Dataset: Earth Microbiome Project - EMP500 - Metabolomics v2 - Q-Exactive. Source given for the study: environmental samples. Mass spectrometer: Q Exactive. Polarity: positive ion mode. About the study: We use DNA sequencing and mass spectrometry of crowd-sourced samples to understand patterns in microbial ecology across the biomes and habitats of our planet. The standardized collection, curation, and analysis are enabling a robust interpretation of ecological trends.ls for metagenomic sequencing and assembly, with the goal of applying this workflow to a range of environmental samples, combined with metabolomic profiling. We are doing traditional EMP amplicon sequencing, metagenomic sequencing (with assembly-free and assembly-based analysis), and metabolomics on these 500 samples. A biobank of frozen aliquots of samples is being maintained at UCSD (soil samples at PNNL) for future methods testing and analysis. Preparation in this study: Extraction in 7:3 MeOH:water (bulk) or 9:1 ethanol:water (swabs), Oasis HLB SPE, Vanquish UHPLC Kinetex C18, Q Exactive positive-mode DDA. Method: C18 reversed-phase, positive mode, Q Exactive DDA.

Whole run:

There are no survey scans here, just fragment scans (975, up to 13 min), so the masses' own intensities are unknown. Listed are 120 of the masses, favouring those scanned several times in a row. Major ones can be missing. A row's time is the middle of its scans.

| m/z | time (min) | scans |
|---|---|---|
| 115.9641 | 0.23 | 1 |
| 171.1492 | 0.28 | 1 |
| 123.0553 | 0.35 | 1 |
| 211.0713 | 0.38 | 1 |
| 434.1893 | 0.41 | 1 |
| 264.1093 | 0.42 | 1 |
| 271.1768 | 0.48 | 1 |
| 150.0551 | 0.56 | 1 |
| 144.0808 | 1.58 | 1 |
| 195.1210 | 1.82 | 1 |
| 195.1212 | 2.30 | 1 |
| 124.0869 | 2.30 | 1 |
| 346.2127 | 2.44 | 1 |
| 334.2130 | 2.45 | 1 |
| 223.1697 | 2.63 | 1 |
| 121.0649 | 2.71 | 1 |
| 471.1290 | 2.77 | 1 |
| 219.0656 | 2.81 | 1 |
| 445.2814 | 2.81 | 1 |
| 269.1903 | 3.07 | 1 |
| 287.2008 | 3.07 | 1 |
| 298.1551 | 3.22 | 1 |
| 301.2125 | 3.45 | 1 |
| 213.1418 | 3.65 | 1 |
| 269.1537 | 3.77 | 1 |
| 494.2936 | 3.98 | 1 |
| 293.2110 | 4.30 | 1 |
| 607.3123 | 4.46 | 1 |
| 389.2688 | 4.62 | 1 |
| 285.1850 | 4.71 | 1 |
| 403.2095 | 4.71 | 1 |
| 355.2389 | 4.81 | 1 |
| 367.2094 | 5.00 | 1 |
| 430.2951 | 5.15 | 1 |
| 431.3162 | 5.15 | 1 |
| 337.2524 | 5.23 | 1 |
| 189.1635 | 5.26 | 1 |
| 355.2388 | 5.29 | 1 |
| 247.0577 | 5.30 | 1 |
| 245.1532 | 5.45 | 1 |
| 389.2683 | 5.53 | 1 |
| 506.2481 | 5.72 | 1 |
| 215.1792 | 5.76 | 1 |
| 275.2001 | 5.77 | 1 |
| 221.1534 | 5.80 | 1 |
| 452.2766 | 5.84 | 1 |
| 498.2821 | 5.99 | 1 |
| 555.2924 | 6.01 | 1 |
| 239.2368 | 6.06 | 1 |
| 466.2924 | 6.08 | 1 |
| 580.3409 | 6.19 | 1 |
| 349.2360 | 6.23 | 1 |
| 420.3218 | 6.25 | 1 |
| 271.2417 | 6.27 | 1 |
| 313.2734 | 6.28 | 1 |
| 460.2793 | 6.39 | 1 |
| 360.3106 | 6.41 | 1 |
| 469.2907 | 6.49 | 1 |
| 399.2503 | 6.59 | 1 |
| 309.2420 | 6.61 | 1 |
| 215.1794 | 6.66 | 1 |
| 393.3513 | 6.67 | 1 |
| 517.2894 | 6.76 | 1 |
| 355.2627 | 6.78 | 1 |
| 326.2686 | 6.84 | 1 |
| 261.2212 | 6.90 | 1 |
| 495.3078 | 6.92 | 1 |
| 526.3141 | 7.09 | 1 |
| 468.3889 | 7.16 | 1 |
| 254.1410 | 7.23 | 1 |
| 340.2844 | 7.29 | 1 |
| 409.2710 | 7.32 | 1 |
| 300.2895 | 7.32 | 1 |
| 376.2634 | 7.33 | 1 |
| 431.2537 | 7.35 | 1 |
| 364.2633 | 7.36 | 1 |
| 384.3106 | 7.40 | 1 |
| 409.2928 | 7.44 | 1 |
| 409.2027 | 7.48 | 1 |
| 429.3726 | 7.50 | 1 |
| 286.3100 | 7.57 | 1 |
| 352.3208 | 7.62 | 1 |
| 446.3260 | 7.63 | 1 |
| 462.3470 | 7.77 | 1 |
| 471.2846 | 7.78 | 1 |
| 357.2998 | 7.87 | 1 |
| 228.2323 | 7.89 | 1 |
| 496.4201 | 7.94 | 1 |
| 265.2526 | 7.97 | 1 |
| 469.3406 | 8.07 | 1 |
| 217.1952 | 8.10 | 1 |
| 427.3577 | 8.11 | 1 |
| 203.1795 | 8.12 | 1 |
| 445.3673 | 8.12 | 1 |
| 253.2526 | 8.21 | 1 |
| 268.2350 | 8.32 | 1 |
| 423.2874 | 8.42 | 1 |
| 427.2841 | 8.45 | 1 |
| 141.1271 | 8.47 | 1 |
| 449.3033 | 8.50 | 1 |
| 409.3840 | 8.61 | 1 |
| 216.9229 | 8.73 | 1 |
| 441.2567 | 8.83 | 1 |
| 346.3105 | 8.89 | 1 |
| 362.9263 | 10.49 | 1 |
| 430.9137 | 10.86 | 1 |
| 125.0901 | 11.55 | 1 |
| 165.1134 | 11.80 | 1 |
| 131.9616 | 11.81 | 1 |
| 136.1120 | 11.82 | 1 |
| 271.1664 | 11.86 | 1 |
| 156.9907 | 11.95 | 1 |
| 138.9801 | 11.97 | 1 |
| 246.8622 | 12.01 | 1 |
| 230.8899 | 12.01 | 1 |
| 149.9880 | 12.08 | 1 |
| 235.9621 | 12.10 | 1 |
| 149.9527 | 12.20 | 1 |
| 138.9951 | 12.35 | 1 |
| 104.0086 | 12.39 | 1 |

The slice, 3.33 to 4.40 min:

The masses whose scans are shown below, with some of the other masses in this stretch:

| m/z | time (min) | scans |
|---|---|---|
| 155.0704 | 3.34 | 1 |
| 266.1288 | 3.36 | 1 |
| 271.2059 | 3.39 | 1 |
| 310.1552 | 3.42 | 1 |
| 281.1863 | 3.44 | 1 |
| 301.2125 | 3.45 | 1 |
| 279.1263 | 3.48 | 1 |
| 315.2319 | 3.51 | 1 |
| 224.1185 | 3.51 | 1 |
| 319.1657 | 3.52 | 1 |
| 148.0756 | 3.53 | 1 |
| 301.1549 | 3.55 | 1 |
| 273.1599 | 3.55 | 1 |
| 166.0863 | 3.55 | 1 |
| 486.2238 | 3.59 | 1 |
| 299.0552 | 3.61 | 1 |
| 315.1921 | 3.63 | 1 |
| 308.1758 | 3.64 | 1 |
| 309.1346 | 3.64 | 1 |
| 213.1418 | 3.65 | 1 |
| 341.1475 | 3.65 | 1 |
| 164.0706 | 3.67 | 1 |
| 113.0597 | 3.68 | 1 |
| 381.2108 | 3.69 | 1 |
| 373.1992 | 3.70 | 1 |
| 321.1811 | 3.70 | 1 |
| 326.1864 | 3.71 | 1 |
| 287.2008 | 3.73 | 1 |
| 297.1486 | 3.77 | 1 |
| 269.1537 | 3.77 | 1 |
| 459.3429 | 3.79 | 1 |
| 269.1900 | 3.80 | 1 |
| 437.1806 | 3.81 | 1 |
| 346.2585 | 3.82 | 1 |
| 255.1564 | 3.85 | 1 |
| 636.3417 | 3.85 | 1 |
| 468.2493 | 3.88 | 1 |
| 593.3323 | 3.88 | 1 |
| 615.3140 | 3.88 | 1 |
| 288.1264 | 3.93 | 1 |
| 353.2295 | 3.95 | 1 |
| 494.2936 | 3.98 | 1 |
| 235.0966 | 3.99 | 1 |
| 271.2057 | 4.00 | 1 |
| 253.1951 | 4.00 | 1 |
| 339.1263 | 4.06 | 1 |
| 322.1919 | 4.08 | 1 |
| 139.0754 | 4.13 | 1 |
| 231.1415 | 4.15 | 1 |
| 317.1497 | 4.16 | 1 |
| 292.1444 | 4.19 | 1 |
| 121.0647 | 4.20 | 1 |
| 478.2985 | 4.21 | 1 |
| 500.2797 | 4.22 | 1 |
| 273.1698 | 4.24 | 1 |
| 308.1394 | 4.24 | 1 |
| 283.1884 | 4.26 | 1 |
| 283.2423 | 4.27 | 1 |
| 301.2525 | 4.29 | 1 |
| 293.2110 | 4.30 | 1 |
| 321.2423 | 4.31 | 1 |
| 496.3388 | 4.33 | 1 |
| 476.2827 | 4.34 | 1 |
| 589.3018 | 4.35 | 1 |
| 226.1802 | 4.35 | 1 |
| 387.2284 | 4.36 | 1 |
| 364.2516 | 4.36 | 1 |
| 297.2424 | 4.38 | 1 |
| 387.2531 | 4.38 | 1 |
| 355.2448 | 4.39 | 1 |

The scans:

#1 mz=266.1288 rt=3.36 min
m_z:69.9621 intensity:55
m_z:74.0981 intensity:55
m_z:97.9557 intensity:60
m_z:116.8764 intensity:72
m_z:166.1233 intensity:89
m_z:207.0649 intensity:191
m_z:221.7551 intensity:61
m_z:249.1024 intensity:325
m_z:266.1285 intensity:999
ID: Ion formula probably C16H16N3O+.

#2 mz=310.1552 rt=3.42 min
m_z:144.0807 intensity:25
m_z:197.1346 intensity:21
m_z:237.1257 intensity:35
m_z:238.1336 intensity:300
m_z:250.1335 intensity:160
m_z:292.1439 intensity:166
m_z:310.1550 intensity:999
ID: Ion C18H20N3O2+, likely [M+H]+ of C18H19N3O2; structure open.
Peak assignments: 144.0807 C10H10N+ (loss of C8H10N2O2) | 237.1257 C15H15N3+• | 238.1336 C15H16N3+ (loss of C3H4O2) | 250.1335 C16H16N3+ (loss of C2H4O2) | 292.1439 C18H18N3O+ (loss of H2O) | 310.1550 C18H20N3O2+ precursor
Candidates for C18H19N3O2 [M+H]+, with the chance of each: 9% Cc1cc2nc(-c3ccc(N)cc3)n(CCC(=O)O)c2cc1C | 4% Cc1nc2c(-c3ccccc3)c(C)nn2c(C)c1CCC(=O)O | 87% not listed

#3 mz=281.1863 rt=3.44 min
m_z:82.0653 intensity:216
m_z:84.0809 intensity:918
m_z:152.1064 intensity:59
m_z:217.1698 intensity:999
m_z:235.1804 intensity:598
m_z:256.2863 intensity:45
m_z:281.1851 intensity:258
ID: Ion formula probably C15H25N2O3+.
Peak assignments: 82.0653 C5H8N+ (loss of C10H17NO3) | 84.0809 C5H10N+ (loss of C10H15NO3) | 152.1064 C9H14NO+ (loss of C6H11NO2) | 217.1698 C14H21N2+ (loss of CH2O2 + H2O) | 235.1804 C14H23N2O+ (loss of CH2O2) | 281.1851 C15H25N2O3+ precursor

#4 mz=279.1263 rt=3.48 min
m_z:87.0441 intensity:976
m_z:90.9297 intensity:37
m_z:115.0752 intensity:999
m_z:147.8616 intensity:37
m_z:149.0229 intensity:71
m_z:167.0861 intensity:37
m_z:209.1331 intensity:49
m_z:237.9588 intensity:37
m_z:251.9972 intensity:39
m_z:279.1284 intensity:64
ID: Ranked ion formulas (unconfirmed): C12H23O5S+ 0.10. Fragments with one fitting formula: 115.0752 C6H11O2+, 87.0441 C4H7O2+.

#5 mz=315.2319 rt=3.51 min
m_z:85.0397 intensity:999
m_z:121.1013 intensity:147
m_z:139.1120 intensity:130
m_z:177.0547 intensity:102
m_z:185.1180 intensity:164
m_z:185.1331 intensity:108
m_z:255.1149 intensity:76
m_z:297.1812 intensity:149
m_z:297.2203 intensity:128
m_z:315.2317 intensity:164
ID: Composition C21H31O2+; not identified further. A better scan would help confirm this. Some main peaks are unassigned, so the spectrum may be mixed.

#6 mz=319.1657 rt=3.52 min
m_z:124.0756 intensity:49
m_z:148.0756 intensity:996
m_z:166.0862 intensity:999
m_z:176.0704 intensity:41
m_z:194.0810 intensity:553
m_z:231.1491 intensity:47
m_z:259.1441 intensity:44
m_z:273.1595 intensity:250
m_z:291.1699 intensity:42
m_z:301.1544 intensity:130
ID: Ion C17H23N2O4+, likely [M+H]+ of C17H22N2O4; structure open.
Peak assignments: 124.0756 C7H10NO+ (loss of C10H13NO3) | 148.0756 C9H10NO+ (loss of C8H13NO3) | 166.0862 C9H12NO2+ (loss of C8H11NO2) | 176.0704 C10H10NO2+ (loss of C7H13NO2) | 194.0810 C10H12NO3+ (loss of C7H11NO) | 231.1491 C14H19N2O+ (loss of C3H4O3) | 259.1441 C15H19N2O2+ (loss of C2H4O2) | 273.1595 C16H21N2O2+ (loss of CH2O2) | 291.1699 C16H23N2O3+ (loss of CO) | 301.1544 C17H21N2O3+ (loss of H2O)

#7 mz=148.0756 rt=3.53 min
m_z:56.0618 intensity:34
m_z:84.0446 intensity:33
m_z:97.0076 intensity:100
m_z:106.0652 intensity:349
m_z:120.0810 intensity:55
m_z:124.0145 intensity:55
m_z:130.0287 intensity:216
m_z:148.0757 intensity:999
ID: Composition C9H10NO+; not identified further.
Peak assignments: 84.0446 C4H6NO+ (loss of C5H4) | 106.0652 C7H8N+ (loss of C2H2O) | 120.0810 C8H10N+ (loss of CO) | 148.0757 C9H10NO+ precursor
Candidates for C9H11NO2 [M+H-H2O]+, with the chance of each: 23% 3-(4-Aminophenyl)propionic acid, Nc1ccc(CCC(=O)O)cc1 | 77% not listed

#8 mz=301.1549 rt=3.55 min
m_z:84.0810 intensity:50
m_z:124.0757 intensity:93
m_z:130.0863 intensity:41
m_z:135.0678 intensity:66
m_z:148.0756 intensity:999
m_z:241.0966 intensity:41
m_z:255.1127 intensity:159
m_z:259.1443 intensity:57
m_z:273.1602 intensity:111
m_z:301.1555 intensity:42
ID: Comes out with scan 6, and together they fit one molecule, C17H22N2O4, as [M+H]+ there and [M+H-H2O]+ here. The ion is then C17H21N2O3+.
Peak assignments: 84.0810 C5H10N+ | 124.0757 C7H10NO+ (loss of C10H11NO2) | 130.0863 C6H12NO2+ (loss of C11H9NO) | 148.0756 C9H10NO+ (loss of C8H11NO2) | 241.0966 C14H13N2O2+ (loss of C3H8O) | 255.1127 C15H15N2O2+ (loss of C2H6O) | 259.1443 C15H19N2O2+ (loss of C2H2O) | 273.1602 C16H21N2O2+ (loss of CO) | 301.1555 C17H21N2O3+ precursor

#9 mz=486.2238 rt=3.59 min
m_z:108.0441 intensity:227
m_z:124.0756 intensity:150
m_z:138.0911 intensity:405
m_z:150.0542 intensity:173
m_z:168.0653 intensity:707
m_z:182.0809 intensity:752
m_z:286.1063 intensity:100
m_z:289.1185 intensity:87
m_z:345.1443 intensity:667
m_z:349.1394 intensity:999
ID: Ranked ion formulas (unconfirmed): C25H32N3O7+ 0.22. Fragments with one fitting formula: 168.0653 C8H10NO3+, 138.0911 C8H12NO+, 124.0756 C7H10NO+, 108.0441 C6H6NO+.

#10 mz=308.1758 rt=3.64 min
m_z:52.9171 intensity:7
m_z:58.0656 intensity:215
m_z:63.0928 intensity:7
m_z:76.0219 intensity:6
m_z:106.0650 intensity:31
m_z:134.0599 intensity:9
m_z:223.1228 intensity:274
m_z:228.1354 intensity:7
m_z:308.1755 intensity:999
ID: Ion C19H22N3O+, likely [M+H]+ of C19H21N3O; structure open.
Peak assignments: 58.0656 C3H8N+ | 106.0650 C7H8N+ | 223.1228 C15H15N2+ (loss of C4H7NO) | 308.1755 C19H22N3O+ precursor

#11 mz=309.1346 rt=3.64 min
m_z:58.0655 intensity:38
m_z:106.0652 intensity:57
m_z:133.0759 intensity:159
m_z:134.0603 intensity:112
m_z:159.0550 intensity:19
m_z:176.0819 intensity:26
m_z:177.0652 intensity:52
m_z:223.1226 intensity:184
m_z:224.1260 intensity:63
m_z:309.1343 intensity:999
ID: Ranked ion formulas (unconfirmed): C17H17N4O2+ 0.59. Top candidate: [M+H]+ of C17H16N4O2. Assuming C17H17N4O2+: assigned product ions: 223.1226 C15H15N2+, 177.0652 C9H9N2O2+, 176.0819 C9H10N3O+, 159.0550 C9H7N2O+, 134.0603 C8H8NO+, 133.0759 C8H9N2+, 106.0652 C7H8N+, 58.0655 C3H8N+.

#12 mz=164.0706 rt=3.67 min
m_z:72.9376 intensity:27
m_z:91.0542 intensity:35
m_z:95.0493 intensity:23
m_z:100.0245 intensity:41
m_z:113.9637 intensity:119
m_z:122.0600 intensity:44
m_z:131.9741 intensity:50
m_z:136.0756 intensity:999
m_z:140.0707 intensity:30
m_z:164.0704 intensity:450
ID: Composition C9H10NO2+; not identified further.
Peak assignments: 122.0600 C7H8NO+ (loss of C2H2O) | 136.0756 C8H10NO+ (loss of CO) | 164.0704 C9H10NO2+ precursor
Candidates for C9H11NO3 [M+H-H2O]+, with the chance of each: 15% Tyrosine, NC(Cc1ccc(O)cc1)C(=O)O | 5% 2-(2-imino-6-oxocyclohexylidene)propanoic acid, CC(C(=O)O)=C1C(=N)CCCC1=O | 4% CC(=O)c1c(CO)cnc(C)c1O | 3% 3-Hydroxyphenylalanine, NC(Cc1cccc(O)c1)C(=O)O | 73% not listed

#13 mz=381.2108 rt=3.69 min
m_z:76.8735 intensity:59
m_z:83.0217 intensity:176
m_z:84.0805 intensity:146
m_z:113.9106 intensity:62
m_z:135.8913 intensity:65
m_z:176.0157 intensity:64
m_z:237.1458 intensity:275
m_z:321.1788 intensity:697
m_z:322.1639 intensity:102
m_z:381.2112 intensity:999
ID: Ion formula probably C16H30N4NaO5+.
Peak assignments: 84.0805 C5H10N+ | 237.1458 C12H22NaO3+ (loss of C4H8N4O2) | 321.1788 C15H26N2NaO4+ (loss of CH4N2O) | 381.2112 C16H30N4NaO5+ precursor

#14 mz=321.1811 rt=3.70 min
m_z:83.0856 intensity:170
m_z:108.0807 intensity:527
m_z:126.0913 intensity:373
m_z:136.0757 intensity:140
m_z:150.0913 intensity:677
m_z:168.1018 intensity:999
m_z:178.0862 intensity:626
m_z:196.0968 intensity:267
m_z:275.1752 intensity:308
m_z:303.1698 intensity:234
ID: Composition C17H25N2O4+; not identified further.
Peak assignments: 83.0856 C6H11+ | 108.0807 C7H10N+ | 126.0913 C7H12NO+ (loss of C10H13NO3) | 136.0757 C8H10NO+ (loss of C9H15NO3) | 150.0913 C9H12NO+ (loss of C8H13NO3) | 168.1018 C9H14NO2+ (loss of C8H11NO2) | 178.0862 C10H12NO2+ (loss of C7H13NO2) | 196.0968 C10H14NO3+ (loss of C7H11NO) | 275.1752 C16H23N2O2+ (loss of CH2O2) | 303.1698 C17H23N2O3+ (loss of H2O)

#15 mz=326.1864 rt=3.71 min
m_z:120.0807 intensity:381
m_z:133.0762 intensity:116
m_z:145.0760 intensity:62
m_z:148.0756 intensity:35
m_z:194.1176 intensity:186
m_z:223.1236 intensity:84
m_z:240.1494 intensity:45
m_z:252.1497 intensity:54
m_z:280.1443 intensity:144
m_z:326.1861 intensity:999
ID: Composition C19H24N3O2+; not identified further.
Peak assignments: 120.0807 C8H10N+ | 133.0762 C8H9N2+ (loss of C11H15NO2) | 145.0760 C9H9N2+ (loss of C10H15NO2) | 148.0756 C9H10NO+ (loss of C10H14N2O) | 194.1176 C11H16NO2+ (loss of C8H8N2) | 223.1236 C15H15N2+ (loss of C4H9NO2) | 240.1494 C15H18N3+ (loss of C4H6O2) | 252.1497 C16H18N3+ (loss of C3H6O2) | 280.1443 C17H18N3O+ (loss of C2H6O) | 326.1861 C19H24N3O2+ precursor

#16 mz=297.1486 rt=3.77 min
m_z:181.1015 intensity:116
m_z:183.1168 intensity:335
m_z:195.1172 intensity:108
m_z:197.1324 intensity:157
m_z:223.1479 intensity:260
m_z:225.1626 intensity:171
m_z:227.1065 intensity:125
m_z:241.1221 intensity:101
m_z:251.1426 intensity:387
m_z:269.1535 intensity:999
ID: Level 3: related to the [M+H-H2O]+ ion of 11-Methyl-6-methylidene-16-oxo-15-oxapentacyclo[9.3.2.15,8.01,10.02,8]heptadecane-9-carboxylic acid, C=C1CC23CC1CCC2C12CCCC(C)(C(=O)O1)C2C3C(=O)O, with -H2 (-2.0157 Da). (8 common, 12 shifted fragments) That gives C19H21O3+. The formula is firmer than the structure.
Peak assignments: 181.1015 C14H13+ (loss of C5H8O3) | 183.1168 C14H15+ (loss of C5H6O3) | 195.1172 C15H15+ (loss of C4H6O3) | 197.1324 C15H17+ (loss of C4H4O3) | 223.1479 C17H19+ (loss of C2H2O3) | 227.1065 C15H15O2+ (loss of C4H6O) | 241.1221 C16H17O2+ (loss of C3H4O) | 251.1426 C18H19O+ (loss of CH2O2) | 269.1535 C18H21O2+ (loss of CO)

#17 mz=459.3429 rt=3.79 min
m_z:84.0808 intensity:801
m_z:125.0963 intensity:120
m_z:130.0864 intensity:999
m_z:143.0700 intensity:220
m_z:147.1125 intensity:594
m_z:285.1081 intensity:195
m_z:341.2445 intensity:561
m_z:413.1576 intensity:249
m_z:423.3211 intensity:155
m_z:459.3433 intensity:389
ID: Ion formula probably C24H47N2O6+.
Peak assignments: 84.0808 C5H10N+ | 125.0963 C8H13O+ | 130.0864 C6H12NO2+ | 143.0700 C7H11O3+ | 147.1125 C6H15N2O2+ | 341.2445 C18H33N2O4+ (loss of C6H14O2) | 423.3211 C24H43N2O4+ (loss of 2 H2O) | 459.3433 C24H47N2O6+ precursor

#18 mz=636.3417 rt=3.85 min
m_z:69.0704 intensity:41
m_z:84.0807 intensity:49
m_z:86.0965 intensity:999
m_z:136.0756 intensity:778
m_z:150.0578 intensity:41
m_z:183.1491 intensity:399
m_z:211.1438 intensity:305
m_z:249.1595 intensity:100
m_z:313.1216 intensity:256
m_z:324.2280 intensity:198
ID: Ion formula probably C31H50N5O7S+.
Peak assignments: 69.0704 C5H9+ | 84.0807 C5H10N+ | 86.0965 C5H12N+ | 136.0756 C8H10NO+ | 150.0578 C5H12NO2S+ | 183.1491 C10H19N2O+ | 211.1438 C11H19N2O2+ | 249.1595 C14H21N2O2+ | 324.2280 C17H30N3O3+
Candidates for C31H49N5O7S [M+H]+, with the chance of each: 11% CCC(C)C(NC(=O)C(CC(C)C)NC(=O)C1CCCN1)C(=O)NC(Cc1ccc(O)cc1)C(=O)NC(CCSC)C(=O)O (in silico) | 89% not listed

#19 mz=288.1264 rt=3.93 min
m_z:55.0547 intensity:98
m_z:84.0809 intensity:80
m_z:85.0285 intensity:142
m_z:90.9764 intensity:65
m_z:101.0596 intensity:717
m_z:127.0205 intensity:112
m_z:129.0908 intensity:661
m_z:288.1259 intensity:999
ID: Ranked ion formulas (unconfirmed): C13H22NO4S+ 0.86. Top candidate: [M+H]+ of C13H21NO4S. Assuming C13H22NO4S+: assigned ions: 129.0908 C7H13O2+, 127.0205 C6H7OS+, 101.0596 C5H9O2+, 85.0285 C4H5O2+, 84.0809 C5H10N+, 55.0547 C4H7+.

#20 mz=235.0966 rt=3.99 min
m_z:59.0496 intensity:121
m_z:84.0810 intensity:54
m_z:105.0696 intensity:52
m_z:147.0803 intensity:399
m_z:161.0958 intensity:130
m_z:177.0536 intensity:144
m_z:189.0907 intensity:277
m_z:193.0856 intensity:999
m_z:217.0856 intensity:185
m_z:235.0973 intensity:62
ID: Composition C13H15O4+; not identified further.
Peak assignments: 59.0496 C3H7O+ (loss of C10H8O3) | 105.0696 C8H9+ (loss of C5H6O4) | 147.0803 C10H11O+ (loss of C3H4O3) | 161.0958 C11H13O+ (loss of C2H2O3) | 177.0536 C10H9O3+ (loss of C3H6O) | 189.0907 C12H13O2+ (loss of CH2O2) | 193.0856 C11H13O3+ (loss of C2H2O) | 217.0856 C13H13O3+ (loss of H2O) | 235.0973 C13H15O4+ precursor

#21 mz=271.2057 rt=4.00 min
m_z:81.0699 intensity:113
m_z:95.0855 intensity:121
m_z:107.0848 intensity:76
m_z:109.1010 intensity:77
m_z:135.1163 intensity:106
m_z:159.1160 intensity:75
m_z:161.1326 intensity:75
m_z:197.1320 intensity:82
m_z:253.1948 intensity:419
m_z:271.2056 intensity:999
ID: Composition C19H27O+; not identified further.
Peak assignments: 81.0699 C6H9+ (loss of C13H18O) | 95.0855 C7H11+ (loss of C12H16O) | 107.0848 C8H11+ (loss of C11H16O) | 109.1010 C8H13+ (loss of C11H14O) | 135.1163 C10H15+ (loss of C9H12O) | 159.1160 C12H15+ (loss of C7H12O) | 161.1326 C12H17+ (loss of C7H10O) | 197.1320 C15H17+ (loss of C4H10O) | 253.1948 C19H25+ (loss of H2O) | 271.2056 C19H27O+ precursor

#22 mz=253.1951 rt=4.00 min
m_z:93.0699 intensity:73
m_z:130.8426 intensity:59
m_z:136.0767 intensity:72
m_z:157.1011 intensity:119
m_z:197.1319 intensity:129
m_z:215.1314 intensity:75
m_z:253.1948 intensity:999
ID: Ion formula probably C19H25+.
Peak assignments: 93.0699 C7H9+ (loss of C12H16) | 157.1011 C12H13+ (loss of C7H12) | 197.1319 C15H17+ (loss of C4H8) | 253.1948 C19H25+ precursor

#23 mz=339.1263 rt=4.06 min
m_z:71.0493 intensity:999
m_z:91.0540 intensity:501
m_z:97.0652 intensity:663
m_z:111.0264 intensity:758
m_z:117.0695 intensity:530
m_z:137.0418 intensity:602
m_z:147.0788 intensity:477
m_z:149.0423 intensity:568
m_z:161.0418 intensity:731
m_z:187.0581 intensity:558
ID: Ion formula probably C17H23O5S+. A better scan would help confirm this.
Peak assignments: 71.0493 C4H7O+ | 91.0540 C7H7+ | 97.0652 C6H9O+ | 111.0264 C6H7S+ | 117.0695 C9H9+ | 137.0418 C8H9S+ | 149.0423 C9H9S+ (loss of C8H14O5) | 161.0418 C10H9S+ (loss of C7H14O5) | 187.0581 C12H11S+ (loss of C5H12O5)

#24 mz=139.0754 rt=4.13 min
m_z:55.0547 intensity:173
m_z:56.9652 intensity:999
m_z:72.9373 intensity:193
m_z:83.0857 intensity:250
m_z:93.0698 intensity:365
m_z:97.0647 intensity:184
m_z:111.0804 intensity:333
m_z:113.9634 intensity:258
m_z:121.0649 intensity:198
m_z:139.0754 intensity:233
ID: Composition C8H11O2+; not identified further.

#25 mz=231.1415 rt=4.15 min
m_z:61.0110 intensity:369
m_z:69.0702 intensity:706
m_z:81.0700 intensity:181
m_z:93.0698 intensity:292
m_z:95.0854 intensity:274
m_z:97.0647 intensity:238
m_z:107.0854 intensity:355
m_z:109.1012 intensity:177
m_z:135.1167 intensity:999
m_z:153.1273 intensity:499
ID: Composition C12H23O2S+; not identified further.
Peak assignments: 61.0110 C2H5S+ (loss of C10H18O2) | 69.0702 C5H9+ (loss of C7H14O2S) | 81.0700 C6H9+ (loss of C6H14O2S) | 93.0698 C7H9+ | 95.0854 C7H11+ (loss of C5H12O2S) | 97.0647 C6H9O+ (loss of C6H14OS) | 107.0854 C8H11+ | 109.1012 C8H13+ (loss of C4H10O2S) | 135.1167 C10H15+ | 153.1273 C10H17O+ (loss of C2H6OS)

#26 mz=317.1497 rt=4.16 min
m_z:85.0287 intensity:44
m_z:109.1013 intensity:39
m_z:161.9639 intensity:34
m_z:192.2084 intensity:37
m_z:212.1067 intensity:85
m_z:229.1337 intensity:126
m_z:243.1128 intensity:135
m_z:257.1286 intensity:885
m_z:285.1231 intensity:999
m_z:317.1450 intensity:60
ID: Ion C17H21N2O4+, likely [M+H]+ of C17H20N2O4; structure open.
Peak assignments: 85.0287 C4H5O2+ | 212.1067 C14H14NO+ (loss of C3H7NO3) | 229.1337 C14H17N2O+ (loss of C3H4O3) | 243.1128 C14H15N2O2+ (loss of C3H6O2) | 257.1286 C15H17N2O2+ (loss of C2H4O2) | 285.1231 C16H17N2O3+ (loss of CH4O)

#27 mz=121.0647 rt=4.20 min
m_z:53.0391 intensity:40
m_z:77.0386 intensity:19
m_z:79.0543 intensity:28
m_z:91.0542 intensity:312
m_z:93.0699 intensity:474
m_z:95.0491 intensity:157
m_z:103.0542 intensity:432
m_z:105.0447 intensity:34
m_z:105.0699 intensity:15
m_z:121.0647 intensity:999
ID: Composition C8H9O+; not identified further.
Peak assignments: 53.0391 C4H5+ (loss of C4H4O) | 77.0386 C6H5+ (loss of C2H4O) | 79.0543 C6H7+ (loss of C2H2O) | 91.0542 C7H7+ (loss of CH2O) | 93.0699 C7H9+ (loss of CO) | 95.0491 C6H7O+ (loss of C2H2) | 103.0542 C8H7+ (loss of H2O) | 121.0647 C8H9O+ precursor

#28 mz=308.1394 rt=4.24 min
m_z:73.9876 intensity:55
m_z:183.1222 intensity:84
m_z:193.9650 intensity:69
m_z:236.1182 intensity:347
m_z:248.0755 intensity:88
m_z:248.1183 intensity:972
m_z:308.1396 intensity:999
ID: Tentatively 3-[(6-methyl-4-phenyl-2-quinazolinyl)amino]propanoic acid, Cc1ccc2nc(NCCC(=O)O)nc(-c3ccccc3)c2c1 (C18H17N3O2, [M+H]+).
Peak assignments: 236.1182 C15H14N3+ (loss of C3H4O2) | 248.1183 C16H14N3+ (loss of C2H4O2) | 308.1396 C18H18N3O2+ precursor
Candidates for C18H17N3O2 [M+H]+, with the chance of each: 59% 3-[(6-methyl-4-phenyl-2-quinazolinyl)amino]propanoic acid, Cc1ccc2nc(NCCC(=O)O)nc(-c3ccccc3)c2c1 | 41% not listed

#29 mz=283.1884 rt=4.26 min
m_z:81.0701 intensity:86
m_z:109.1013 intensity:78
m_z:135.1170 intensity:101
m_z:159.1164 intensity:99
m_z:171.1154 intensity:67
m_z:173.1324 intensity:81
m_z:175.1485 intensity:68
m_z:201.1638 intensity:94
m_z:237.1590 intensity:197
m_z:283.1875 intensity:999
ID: Fragments with one fitting formula: 81.0701 C6H9+.

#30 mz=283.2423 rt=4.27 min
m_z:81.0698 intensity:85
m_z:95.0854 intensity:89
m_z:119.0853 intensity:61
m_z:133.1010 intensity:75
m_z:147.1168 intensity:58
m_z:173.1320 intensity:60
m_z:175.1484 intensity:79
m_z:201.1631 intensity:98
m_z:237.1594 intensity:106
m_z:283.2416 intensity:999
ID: Composition C21H31+; not identified further.
Peak assignments: 81.0698 C6H9+ | 95.0854 C7H11+ (loss of C14H20) | 119.0853 C9H11+ (loss of C12H20) | 133.1010 C10H13+ (loss of C11H18) | 147.1168 C11H15+ (loss of C10H16) | 173.1320 C13H17+ (loss of C8H14) | 175.1484 C13H19+ (loss of C8H12) | 201.1631 C15H21+ (loss of C6H10) | 283.2416 C21H31+ precursor
Candidates for C21H34O2 [M+H-2H2O]+, with the chance of each: 16% C=CC1CCC2C3C(O)CC4CC(O)CCC4(C)C3CCC12C | 9% C=CC1CCC2C3CCC4CC(O)CCC4(C)C3CC(O)C12C | 75% not listed

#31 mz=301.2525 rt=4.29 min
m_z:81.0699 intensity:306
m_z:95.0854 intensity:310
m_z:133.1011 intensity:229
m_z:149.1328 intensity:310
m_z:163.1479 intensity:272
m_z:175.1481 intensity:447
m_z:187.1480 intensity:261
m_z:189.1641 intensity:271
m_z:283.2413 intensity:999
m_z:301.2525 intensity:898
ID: Composition C21H33O+; not identified further. Likely class: Steroids and steroid derivatives.
Peak assignments: 81.0699 C6H9+ | 95.0854 C7H11+ | 133.1011 C10H13+ (loss of C11H20O) | 149.1328 C11H17+ (loss of C10H16O) | 163.1479 C12H19+ (loss of C9H14O) | 175.1481 C13H19+ (loss of C8H14O) | 187.1480 C14H19+ (loss of C7H14O) | 189.1641 C14H21+ (loss of C7H12O) | 283.2413 C21H31+ (loss of H2O) | 301.2525 C21H33O+ precursor

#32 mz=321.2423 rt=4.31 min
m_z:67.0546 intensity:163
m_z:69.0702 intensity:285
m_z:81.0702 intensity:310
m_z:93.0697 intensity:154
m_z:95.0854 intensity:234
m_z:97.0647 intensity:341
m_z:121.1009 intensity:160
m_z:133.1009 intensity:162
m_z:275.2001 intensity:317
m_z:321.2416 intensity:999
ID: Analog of FA 20:3; mass difference +13.9793, +O -H2. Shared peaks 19, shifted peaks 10. So [M+H]+ of C20H32O3. The link is tentative.
Peak assignments: 67.0546 C5H7+ | 69.0702 C5H9+ | 81.0702 C6H9+ | 93.0697 C7H9+ | 95.0854 C7H11+ | 97.0647 C6H9O+ | 121.1009 C9H13+ | 133.1009 C10H13+ (loss of C10H20O3) | 275.2001 C18H27O2+ (loss of C2H6O) | 321.2416 C20H33O3+ precursor

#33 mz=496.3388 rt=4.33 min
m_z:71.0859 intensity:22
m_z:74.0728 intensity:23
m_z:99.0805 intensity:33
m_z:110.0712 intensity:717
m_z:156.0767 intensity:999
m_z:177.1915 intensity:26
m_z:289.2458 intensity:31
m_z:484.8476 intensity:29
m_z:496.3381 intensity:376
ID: Fragments with one fitting formula: 156.0767 C6H10N3O2+, 110.0712 C5H8N3+. Often a marker: 110.0712 (histidine immonium); isomers are possible.

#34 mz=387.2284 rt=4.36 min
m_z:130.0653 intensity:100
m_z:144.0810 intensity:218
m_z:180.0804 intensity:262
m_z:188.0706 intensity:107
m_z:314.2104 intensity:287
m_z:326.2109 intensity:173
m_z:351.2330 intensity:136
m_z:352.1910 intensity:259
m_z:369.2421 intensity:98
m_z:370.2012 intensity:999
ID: Ion C22H31N2O4+, likely [M+H]+ of C22H30N2O4; structure open.
Peak assignments: 130.0653 C9H8N+ | 144.0810 C10H10N+ | 180.0804 C13H10N+ | 188.0706 C11H10NO2+ (loss of C11H21NO2) | 314.2104 C20H28NO2+ (loss of C2H3NO2) | 326.2109 C21H28NO2+ (loss of CH3NO2) | 352.1910 C22H26NO3+ (loss of H2O + NH3) | 370.2012 C22H28NO4+ (loss of NH3)
Candidates for C22H30N2O4 [M+H]+, with the chance of each: 16% CCOC(=O)CCCCCCCC1NC(C(=O)O)Cc2c1[nH]c1ccccc21 (in silico) | 84% not listed

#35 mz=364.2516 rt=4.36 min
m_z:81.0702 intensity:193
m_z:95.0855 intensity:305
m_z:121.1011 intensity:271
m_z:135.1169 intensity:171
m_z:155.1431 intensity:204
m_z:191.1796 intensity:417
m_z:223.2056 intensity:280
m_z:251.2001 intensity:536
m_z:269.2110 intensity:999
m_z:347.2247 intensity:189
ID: The ion is best explained as C18H38NO4S+.
Peak assignments: 81.0702 C6H9+ | 95.0855 C7H11+ | 121.1011 C9H13+ | 135.1169 C10H15+ | 155.1431 C10H19O+ | 191.1796 C14H23+ | 223.2056 C15H27O+ | 251.2001 C16H27O2+ | 269.2110 C16H29O3+ | 347.2247 C18H35O4S+ (loss of NH3)

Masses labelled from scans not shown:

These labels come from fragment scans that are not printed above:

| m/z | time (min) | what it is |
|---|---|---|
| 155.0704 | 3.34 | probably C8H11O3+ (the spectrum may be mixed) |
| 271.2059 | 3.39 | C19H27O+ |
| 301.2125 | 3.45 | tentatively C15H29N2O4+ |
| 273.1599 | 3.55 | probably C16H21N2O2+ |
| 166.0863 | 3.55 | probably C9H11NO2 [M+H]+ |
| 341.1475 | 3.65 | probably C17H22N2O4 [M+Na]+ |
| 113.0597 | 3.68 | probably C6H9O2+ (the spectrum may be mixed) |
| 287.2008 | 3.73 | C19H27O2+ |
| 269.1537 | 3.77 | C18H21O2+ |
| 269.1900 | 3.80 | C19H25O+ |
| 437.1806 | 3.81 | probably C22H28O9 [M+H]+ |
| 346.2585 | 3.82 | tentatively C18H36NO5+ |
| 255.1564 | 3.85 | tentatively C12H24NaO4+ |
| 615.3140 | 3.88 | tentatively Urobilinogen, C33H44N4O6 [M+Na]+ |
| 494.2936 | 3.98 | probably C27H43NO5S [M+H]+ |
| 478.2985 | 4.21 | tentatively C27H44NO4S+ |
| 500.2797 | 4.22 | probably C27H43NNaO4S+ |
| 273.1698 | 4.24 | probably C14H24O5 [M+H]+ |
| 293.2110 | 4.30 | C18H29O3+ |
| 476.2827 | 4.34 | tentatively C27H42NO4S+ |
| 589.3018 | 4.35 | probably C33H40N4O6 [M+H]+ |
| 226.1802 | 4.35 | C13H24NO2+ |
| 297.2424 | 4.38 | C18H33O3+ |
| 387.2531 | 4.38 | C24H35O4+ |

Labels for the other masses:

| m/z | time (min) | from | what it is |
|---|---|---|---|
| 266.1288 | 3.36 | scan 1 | tentatively C16H16N3O+ |
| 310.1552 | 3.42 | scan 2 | probably C18H19N3O2 [M+H]+ |
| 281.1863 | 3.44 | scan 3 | tentatively C15H25N2O3+ |
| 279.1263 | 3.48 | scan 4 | unlabelled |
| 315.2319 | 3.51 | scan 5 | probably C21H31O2+ (the spectrum may be mixed) |
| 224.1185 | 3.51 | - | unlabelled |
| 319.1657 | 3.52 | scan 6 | probably C17H22N2O4 [M+H]+ |
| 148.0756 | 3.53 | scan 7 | C9H10NO+ |
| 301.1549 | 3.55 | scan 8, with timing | probably [M+H-H2O]+ of the molecule that gives 319.1657 (C17H22N2O4) |
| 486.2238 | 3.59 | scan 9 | unlabelled |
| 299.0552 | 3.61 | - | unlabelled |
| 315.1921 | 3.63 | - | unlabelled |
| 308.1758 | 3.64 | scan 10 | probably C19H21N3O [M+H]+ |
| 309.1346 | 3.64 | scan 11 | unlabelled |
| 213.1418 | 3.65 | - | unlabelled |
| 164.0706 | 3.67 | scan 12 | C9H10NO2+ |
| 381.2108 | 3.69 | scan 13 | tentatively C16H30N4NaO5+ |
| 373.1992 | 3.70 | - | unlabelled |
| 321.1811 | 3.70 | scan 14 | C17H25N2O4+ |
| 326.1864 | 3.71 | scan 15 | C19H24N3O2+ |
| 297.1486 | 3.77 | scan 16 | C19H21O3+ |
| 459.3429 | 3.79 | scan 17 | tentatively C24H47N2O6+ |
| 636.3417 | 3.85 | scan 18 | tentatively C31H50N5O7S+ |
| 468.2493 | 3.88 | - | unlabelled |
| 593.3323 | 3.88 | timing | probably [M+H]+ of the molecule that gives 615.3140 (tentatively Urobilinogen) |
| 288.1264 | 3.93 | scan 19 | unlabelled |
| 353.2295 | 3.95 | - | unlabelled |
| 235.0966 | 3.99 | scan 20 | C13H15O4+ |
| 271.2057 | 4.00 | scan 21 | C19H27O+ |
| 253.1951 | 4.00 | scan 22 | tentatively C19H25+ |
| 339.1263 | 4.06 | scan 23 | tentatively C17H23O5S+ |
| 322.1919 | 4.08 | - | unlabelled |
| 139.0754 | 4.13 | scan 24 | probably C8H11O2+ |
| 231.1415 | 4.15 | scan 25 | C12H23O2S+ |
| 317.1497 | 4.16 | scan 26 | probably C17H20N2O4 [M+H]+ |
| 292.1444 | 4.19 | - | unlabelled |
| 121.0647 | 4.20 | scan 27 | C8H9O+ |
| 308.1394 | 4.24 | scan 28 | tentatively 3-[(6-methyl-4-phenyl-2-quinazolinyl)amino]propanoic acid, C18H17N3O2 [M+H]+ |
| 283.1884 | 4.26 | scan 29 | unlabelled |
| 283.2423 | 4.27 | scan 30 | C21H31+ |
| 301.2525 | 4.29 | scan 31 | C21H33O+ |
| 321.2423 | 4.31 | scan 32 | probably C20H32O3 [M+H]+ |
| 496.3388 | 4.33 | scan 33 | unlabelled |
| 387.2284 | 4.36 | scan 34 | probably C22H30N2O4 [M+H]+ |
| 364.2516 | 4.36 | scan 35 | C18H38NO4S+ |
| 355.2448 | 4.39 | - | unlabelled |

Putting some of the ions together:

- At 3.52 min, 2 masses probably come from one molecule, C17H22N2O4: 319.1657 [M+H]+ and 301.1549 [M+H-H2O]+.
- At 3.88 min, 2 masses probably come from one molecule, tentatively Urobilinogen (C33H44N4O6): 615.3140 [M+Na]+ and 593.3323 [M+H]+.